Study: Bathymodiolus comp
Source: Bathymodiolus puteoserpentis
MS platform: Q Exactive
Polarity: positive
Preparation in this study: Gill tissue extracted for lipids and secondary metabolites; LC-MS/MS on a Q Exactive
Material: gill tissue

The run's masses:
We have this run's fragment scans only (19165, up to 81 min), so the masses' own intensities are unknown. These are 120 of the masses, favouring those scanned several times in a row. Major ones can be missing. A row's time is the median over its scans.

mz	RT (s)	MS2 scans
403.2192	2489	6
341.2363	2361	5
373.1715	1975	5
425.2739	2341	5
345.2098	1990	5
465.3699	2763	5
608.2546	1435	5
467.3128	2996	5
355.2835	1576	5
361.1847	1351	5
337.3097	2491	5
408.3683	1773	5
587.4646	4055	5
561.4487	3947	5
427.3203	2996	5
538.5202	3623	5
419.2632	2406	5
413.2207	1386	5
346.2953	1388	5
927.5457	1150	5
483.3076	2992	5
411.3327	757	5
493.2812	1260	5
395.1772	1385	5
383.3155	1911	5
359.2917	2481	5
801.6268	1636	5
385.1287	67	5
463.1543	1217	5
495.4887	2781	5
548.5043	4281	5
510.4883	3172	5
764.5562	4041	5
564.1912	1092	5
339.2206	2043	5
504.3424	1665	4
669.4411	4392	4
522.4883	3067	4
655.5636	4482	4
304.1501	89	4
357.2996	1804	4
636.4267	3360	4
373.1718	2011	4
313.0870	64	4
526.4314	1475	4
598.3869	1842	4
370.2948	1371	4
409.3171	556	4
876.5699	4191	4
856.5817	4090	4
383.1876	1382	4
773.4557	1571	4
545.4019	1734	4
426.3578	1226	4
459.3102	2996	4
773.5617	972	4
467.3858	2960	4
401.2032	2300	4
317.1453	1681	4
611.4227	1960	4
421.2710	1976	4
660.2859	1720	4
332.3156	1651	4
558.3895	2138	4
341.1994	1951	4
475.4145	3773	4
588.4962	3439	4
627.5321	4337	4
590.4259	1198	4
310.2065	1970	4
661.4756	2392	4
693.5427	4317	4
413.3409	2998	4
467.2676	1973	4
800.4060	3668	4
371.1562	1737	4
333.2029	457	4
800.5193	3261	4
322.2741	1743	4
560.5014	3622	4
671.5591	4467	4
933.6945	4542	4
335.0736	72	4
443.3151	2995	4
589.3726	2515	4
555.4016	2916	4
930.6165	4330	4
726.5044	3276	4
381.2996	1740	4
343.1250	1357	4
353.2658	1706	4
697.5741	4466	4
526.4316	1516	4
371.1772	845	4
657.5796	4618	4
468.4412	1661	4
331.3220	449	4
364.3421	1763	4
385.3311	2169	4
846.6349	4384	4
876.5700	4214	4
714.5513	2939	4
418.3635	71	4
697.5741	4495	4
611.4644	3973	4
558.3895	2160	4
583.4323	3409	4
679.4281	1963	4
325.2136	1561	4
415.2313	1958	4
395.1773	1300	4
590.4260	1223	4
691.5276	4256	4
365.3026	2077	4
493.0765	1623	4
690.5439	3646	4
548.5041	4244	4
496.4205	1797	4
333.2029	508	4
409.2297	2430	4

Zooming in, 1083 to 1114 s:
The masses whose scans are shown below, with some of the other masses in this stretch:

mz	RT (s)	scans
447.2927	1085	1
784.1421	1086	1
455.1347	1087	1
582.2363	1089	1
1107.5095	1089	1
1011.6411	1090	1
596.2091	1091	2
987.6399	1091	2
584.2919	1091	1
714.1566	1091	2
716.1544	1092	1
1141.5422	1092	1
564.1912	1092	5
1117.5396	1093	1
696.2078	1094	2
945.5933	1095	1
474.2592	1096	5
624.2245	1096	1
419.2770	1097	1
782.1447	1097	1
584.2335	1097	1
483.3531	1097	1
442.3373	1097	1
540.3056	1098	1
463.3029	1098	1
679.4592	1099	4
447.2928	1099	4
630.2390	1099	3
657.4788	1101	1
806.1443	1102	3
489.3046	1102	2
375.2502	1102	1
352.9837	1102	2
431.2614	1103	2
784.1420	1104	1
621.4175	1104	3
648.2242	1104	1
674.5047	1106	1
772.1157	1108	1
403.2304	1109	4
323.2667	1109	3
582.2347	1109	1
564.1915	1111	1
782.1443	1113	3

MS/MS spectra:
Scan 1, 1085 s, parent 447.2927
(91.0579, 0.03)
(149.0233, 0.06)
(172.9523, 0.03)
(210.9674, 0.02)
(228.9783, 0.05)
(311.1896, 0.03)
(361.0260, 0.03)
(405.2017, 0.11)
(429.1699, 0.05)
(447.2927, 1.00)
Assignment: Ion formula C21H44NaO8+; adduct and structure open. This ion alone may not settle the call.

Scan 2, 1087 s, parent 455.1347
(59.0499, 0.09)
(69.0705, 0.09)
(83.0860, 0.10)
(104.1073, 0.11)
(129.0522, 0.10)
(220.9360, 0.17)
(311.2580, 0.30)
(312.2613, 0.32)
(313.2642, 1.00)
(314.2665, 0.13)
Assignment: By mass alone: 104.1073 C5H14NO+, 83.0860 C6H11+, 69.0705 C5H9+. No formula scored well. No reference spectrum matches.

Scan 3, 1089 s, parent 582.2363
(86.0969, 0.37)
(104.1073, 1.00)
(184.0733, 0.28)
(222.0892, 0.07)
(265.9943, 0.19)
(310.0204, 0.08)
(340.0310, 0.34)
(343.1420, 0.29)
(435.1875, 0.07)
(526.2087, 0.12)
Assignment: By mass alone: 104.1073 C5H14NO+, 86.0969 C5H12N+. Possible markers: 104.1073 (choline). No formula scored well. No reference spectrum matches.

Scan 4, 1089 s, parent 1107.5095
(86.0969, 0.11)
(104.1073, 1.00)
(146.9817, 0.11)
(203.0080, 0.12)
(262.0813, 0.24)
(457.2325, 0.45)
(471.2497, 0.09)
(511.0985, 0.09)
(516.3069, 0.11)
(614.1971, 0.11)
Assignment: By mass alone: 104.1073 C5H14NO+, 86.0969 C5H12N+. Possible markers: 104.1073 (choline). No formula scored well. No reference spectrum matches.

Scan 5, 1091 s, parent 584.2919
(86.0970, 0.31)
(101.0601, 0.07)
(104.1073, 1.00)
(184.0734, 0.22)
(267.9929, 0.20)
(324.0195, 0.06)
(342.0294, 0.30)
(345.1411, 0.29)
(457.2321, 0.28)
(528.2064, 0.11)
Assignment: By mass alone: 104.1073 C5H14NO+, 101.0601 C5H9O2+, 86.0970 C5H12N+. Possible markers: 104.1073 (choline). No formula scored well. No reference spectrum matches.

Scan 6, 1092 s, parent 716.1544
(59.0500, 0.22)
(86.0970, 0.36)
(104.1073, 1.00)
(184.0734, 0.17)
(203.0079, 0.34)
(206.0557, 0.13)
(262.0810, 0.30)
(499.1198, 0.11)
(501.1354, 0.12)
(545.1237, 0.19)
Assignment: By mass alone: 104.1073 C5H14NO+, 86.0970 C5H12N+. Possible markers: 104.1073 (choline). No formula scored well. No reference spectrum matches.

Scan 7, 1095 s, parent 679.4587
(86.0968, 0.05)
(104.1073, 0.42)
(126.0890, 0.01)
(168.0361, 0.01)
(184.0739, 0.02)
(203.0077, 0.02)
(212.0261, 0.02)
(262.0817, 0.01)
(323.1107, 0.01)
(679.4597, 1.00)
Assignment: By mass alone: 104.1073 C5H14NO+, 86.0968 C5H12N+. Possible markers: 104.1073 (choline). No formula scored well. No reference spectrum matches.

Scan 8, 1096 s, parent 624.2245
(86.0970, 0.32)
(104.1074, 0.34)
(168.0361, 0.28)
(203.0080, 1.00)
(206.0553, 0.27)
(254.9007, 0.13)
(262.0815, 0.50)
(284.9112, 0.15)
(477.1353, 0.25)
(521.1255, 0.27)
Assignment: By mass alone: 104.1074 C5H14NO+, 86.0970 C5H12N+. Possible markers: 104.1074 (choline). No formula scored well. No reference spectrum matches.

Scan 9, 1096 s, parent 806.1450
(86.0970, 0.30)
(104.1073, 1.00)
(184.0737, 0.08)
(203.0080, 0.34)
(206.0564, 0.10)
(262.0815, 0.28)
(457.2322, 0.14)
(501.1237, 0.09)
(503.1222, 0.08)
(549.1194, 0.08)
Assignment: By mass alone: 104.1073 C5H14NO+, 86.0970 C5H12N+. Possible markers: 104.1073 (choline). No formula scored well. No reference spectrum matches.

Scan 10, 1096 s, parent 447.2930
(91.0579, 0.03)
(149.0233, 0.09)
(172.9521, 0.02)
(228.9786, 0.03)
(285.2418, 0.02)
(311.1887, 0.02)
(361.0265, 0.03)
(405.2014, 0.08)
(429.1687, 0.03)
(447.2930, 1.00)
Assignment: Ion formula C21H44NaO8+; adduct and structure open. This ion alone may not settle the call.

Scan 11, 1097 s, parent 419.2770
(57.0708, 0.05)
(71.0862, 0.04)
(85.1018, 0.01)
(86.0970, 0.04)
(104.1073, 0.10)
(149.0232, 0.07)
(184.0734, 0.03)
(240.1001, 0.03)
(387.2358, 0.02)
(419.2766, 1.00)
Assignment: By mass alone: 104.1073 C5H14NO+, 86.0970 C5H12N+, 85.1018 C6H13+, 71.0862 C5H11+. Possible markers: 104.1073 (choline). No formula scored well. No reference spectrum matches.

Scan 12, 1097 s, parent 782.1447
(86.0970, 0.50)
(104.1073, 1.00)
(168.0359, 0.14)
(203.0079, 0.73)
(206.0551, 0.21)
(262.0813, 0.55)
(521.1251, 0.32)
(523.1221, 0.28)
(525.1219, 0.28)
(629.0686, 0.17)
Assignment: By mass alone: 104.1073 C5H14NO+, 86.0970 C5H12N+. Possible markers: 104.1073 (choline). No formula scored well. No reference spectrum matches.

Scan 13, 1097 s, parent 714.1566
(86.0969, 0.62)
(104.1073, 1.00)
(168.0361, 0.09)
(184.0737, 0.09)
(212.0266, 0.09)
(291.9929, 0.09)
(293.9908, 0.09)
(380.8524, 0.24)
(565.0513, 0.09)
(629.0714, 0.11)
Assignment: By mass alone: 104.1073 C5H14NO+, 86.0969 C5H12N+. Possible markers: 104.1073 (choline). No formula scored well. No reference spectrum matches.

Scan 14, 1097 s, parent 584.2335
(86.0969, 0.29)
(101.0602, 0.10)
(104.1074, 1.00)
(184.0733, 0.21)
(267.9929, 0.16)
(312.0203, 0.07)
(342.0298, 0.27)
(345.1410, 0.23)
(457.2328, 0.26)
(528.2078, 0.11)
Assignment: By mass alone: 104.1074 C5H14NO+, 101.0602 C5H9O2+, 86.0969 C5H12N+. Possible markers: 104.1074 (choline). No formula scored well. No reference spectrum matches.

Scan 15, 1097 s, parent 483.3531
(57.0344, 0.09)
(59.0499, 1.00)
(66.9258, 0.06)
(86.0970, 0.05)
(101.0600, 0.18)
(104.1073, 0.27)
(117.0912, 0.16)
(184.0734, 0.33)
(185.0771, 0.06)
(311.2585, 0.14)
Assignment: By mass alone: 117.0912 C6H13O2+, 104.1073 C5H14NO+, 101.0600 C5H9O2+. Possible markers: 104.1073 (choline). No formula scored well. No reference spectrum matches.

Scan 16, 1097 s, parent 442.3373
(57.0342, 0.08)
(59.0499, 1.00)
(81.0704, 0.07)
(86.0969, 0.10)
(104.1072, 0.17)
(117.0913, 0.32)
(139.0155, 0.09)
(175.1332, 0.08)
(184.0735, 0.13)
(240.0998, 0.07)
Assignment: [M+NH4]+ of C21H44O8, probably PPG (7), CC(O)COC(C)COC(C)COC(C)COC(C)COC(C)COC(C)CO. Likely class: Organooxygen compounds.
Assigned peaks:
  175.1332: C9H19O3+
  117.0913: C6H13O2+
  81.0704: C6H9+
  59.0499: C3H7O+
  57.0342: C3H5O+
Chance of each structure for C21H44O8 [M+NH4]+:
  PPG (7), CC(O)COC(C)COC(C)COC(C)COC(C)COC(C)COC(C)CO, p=0.70
  other, p=0.30

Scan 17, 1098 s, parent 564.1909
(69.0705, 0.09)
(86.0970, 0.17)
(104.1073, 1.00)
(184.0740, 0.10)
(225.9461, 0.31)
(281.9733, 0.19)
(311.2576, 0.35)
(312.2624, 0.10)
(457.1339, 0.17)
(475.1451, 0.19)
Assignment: By mass alone: 104.1073 C5H14NO+, 86.0970 C5H12N+, 69.0705 C5H9+. Possible markers: 104.1073 (choline). No formula scored well. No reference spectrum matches.

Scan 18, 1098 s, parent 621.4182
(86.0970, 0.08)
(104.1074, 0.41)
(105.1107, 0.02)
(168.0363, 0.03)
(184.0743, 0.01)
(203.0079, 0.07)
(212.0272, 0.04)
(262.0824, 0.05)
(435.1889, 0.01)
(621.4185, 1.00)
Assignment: By mass alone: 104.1074 C5H14NO+, 86.0970 C5H12N+. Possible markers: 104.1074 (choline). No formula scored well. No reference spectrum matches.

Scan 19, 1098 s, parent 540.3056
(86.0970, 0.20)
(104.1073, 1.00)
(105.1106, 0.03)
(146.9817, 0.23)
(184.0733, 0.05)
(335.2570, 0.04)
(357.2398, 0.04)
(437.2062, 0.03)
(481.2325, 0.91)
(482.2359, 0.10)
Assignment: Ion C26H48NNaO7P+, likely [M+Na]+ of C26H48NO7P; structure open.
Assigned peaks:
  481.2325: C23H39NaO7P+
  146.9817: C2H5NaO4P+
  104.1073: C5H14NO+
  86.0970: C5H12N+

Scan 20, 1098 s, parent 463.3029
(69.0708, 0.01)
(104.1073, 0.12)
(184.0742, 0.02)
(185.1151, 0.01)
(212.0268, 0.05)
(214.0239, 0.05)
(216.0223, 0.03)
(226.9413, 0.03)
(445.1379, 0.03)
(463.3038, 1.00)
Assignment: Ion formula C25H44NaO6+; adduct and structure open. This ion alone may not settle the call.

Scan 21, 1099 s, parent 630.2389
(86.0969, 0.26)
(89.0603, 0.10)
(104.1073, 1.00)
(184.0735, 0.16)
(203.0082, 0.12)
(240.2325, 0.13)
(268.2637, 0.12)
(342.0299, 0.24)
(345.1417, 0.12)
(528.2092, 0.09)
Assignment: By mass alone: 104.1073 C5H14NO+, 89.0603 C4H9O2+, 86.0969 C5H12N+. Possible markers: 104.1073 (choline). No formula scored well. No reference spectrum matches.

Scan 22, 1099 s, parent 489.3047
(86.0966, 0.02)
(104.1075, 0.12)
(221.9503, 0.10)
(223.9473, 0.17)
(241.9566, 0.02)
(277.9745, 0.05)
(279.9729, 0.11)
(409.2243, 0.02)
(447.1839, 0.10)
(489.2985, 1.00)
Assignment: By mass alone: 104.1075 C5H14NO+, 86.0966 C5H12N+. Possible markers: 104.1075 (choline). No formula scored well. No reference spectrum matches.

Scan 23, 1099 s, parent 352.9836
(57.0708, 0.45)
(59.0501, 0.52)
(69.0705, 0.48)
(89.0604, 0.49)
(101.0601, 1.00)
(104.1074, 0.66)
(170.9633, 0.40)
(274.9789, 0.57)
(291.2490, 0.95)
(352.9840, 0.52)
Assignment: By mass alone: 104.1074 C5H14NO+, 101.0601 C5H9O2+, 89.0604 C4H9O2+, 69.0705 C5H9+. Possible markers: 104.1074 (choline), 89.0604 (polyethylene glycol unit). No formula scored well. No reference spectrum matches.

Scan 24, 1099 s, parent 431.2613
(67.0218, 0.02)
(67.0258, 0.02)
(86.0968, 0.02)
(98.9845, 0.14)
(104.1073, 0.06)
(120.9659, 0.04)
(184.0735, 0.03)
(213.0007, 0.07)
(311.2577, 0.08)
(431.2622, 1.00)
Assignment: By mass alone: 104.1073 C5H14NO+, 86.0968 C5H12N+. Possible markers: 104.1073 (choline). No formula scored well. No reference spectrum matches.

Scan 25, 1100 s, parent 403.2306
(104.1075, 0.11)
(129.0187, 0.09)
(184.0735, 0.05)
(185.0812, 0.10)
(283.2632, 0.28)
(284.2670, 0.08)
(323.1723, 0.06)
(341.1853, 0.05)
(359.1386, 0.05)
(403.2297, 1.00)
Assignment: By mass alone: 129.0187 C5H5O4+, 104.1075 C5H14NO+. Possible markers: 104.1075 (choline). No formula scored well. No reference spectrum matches.

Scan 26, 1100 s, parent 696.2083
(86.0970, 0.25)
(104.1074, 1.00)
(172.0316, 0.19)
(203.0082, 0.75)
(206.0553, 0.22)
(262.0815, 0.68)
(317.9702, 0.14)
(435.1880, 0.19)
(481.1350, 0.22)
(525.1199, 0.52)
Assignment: By mass alone: 104.1074 C5H14NO+, 86.0970 C5H12N+. Possible markers: 104.1074 (choline). No formula scored well. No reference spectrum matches.

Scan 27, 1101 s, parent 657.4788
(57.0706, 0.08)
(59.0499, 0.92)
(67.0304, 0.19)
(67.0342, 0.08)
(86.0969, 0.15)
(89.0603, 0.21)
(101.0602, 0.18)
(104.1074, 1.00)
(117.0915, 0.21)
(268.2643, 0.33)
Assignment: By mass alone: 117.0915 C6H13O2+, 104.1074 C5H14NO+, 101.0602 C5H9O2+, 89.0603 C4H9O2+, 86.0969 C5H12N+. Possible markers: 104.1074 (choline), 89.0603 (polyethylene glycol unit). No formula scored well. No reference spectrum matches.

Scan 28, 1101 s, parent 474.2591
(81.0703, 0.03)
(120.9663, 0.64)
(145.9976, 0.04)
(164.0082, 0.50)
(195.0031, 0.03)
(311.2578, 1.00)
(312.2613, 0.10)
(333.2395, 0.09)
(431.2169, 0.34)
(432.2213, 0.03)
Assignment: Ion formula C21H42NNaO7P+; adduct and structure open.

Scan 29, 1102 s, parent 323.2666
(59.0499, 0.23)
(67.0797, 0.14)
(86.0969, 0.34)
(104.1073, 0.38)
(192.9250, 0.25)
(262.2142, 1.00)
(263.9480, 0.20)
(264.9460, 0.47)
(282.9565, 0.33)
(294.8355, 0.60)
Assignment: By mass alone: 104.1073 C5H14NO+, 86.0969 C5H12N+. Possible markers: 104.1073 (choline), 86.0969 (leucine or isoleucine immonium). No formula scored well. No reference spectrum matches.

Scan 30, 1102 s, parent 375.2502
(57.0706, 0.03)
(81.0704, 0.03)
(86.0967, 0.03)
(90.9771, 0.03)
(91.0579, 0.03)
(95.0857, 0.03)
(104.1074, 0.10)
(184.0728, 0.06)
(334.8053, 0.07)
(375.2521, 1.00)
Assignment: By mass alone: 104.1074 C5H14NO+, 95.0857 C7H11+, 86.0967 C5H12N+, 81.0704 C6H9+, 57.0706 C4H9+. Possible markers: 104.1074 (choline). No formula scored well. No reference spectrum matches.

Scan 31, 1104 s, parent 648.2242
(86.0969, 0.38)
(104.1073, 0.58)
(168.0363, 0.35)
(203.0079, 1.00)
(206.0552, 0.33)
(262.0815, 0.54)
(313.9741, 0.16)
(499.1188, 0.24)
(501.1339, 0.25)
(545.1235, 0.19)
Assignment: By mass alone: 104.1073 C5H14NO+, 86.0969 C5H12N+. Possible markers: 104.1073 (choline). No formula scored well. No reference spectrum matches.

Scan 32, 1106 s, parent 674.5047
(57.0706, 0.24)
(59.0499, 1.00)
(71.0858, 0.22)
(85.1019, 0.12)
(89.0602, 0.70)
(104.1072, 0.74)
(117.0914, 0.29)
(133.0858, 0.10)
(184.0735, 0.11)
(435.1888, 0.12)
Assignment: Ion formula probably C33H72NO12+. Likely class: Organooxygen compounds.
Assigned peaks:
  133.0858: C6H13O3+
  117.0914: C6H13O2+
  89.0602: C4H9O2+
  85.1019: C6H13+
  71.0858: C5H11+
  59.0499: C3H7O+
  57.0706: C4H9+

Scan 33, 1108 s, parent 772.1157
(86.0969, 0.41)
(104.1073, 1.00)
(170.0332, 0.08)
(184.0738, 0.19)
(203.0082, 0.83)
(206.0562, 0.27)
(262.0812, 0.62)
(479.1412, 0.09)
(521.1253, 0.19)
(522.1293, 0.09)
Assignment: By mass alone: 104.1073 C5H14NO+, 86.0969 C5H12N+. Possible markers: 104.1073 (choline). No formula scored well. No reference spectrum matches.

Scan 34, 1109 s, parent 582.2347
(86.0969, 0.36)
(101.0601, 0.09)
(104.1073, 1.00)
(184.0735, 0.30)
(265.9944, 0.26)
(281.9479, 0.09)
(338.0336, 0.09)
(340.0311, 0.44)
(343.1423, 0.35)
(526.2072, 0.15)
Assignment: By mass alone: 104.1073 C5H14NO+, 101.0601 C5H9O2+, 86.0969 C5H12N+. Possible markers: 104.1073 (choline). No formula scored well. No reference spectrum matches.

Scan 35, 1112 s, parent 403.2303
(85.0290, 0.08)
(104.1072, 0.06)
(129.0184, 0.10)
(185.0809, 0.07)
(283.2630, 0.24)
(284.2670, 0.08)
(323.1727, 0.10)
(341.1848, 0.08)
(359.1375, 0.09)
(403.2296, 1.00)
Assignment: By mass alone: 129.0184 C5H5O4+, 104.1072 C5H14NO+, 85.0290 C4H5O2+. Possible markers: 104.1072 (choline). No formula scored well. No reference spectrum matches.

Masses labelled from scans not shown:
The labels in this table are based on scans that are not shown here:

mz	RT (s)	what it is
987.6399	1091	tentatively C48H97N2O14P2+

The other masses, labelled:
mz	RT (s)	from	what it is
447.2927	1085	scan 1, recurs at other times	probably C21H44NaO8+ (perhaps background, or a peak's tail)
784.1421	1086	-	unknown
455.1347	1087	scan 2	unknown
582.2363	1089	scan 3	unknown
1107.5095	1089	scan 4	unknown
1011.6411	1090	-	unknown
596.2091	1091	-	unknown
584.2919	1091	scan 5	unknown
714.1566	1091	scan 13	unknown
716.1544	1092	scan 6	unknown
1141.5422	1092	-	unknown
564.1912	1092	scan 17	unknown
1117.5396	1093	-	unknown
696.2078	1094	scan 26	unknown
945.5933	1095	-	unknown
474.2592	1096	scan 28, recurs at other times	probably C21H42NNaO7P+ (perhaps background, or a peak's tail)
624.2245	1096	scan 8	unknown
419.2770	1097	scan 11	unknown
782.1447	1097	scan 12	unknown
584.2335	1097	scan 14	unknown
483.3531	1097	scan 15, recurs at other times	unknown (perhaps background, or a peak's tail)
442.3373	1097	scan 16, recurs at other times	likely PPG (7), C21H44O8 [M+NH4]+, usually a lab contaminant (perhaps background, or a peak's tail)
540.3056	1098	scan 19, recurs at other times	probably C26H48NO7P [M+Na]+ (perhaps background, or a peak's tail)
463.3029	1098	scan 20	probably C25H44NaO6+
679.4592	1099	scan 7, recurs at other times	unknown (perhaps background, or a peak's tail)
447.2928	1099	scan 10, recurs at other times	probably C21H44NaO8+ (perhaps background, or a peak's tail)
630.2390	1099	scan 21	unknown
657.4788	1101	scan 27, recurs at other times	unknown (perhaps background, or a peak's tail)
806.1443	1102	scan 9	unknown
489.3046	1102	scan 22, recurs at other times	unknown (perhaps background, or a peak's tail)
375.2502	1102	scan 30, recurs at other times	unknown (perhaps background, or a peak's tail)
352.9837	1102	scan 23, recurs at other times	unknown (perhaps background, or a peak's tail)
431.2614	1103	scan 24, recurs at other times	unknown (perhaps background, or a peak's tail)
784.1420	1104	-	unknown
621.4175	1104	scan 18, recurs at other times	unknown (perhaps background, or a peak's tail)
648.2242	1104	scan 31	unknown
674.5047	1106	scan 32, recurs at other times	tentatively C33H72NO12+ (perhaps background, or a peak's tail)
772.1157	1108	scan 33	unknown
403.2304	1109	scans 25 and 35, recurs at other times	unknown (perhaps background, or a peak's tail)
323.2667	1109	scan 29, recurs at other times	unknown (perhaps background, or a peak's tail)
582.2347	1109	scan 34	unknown
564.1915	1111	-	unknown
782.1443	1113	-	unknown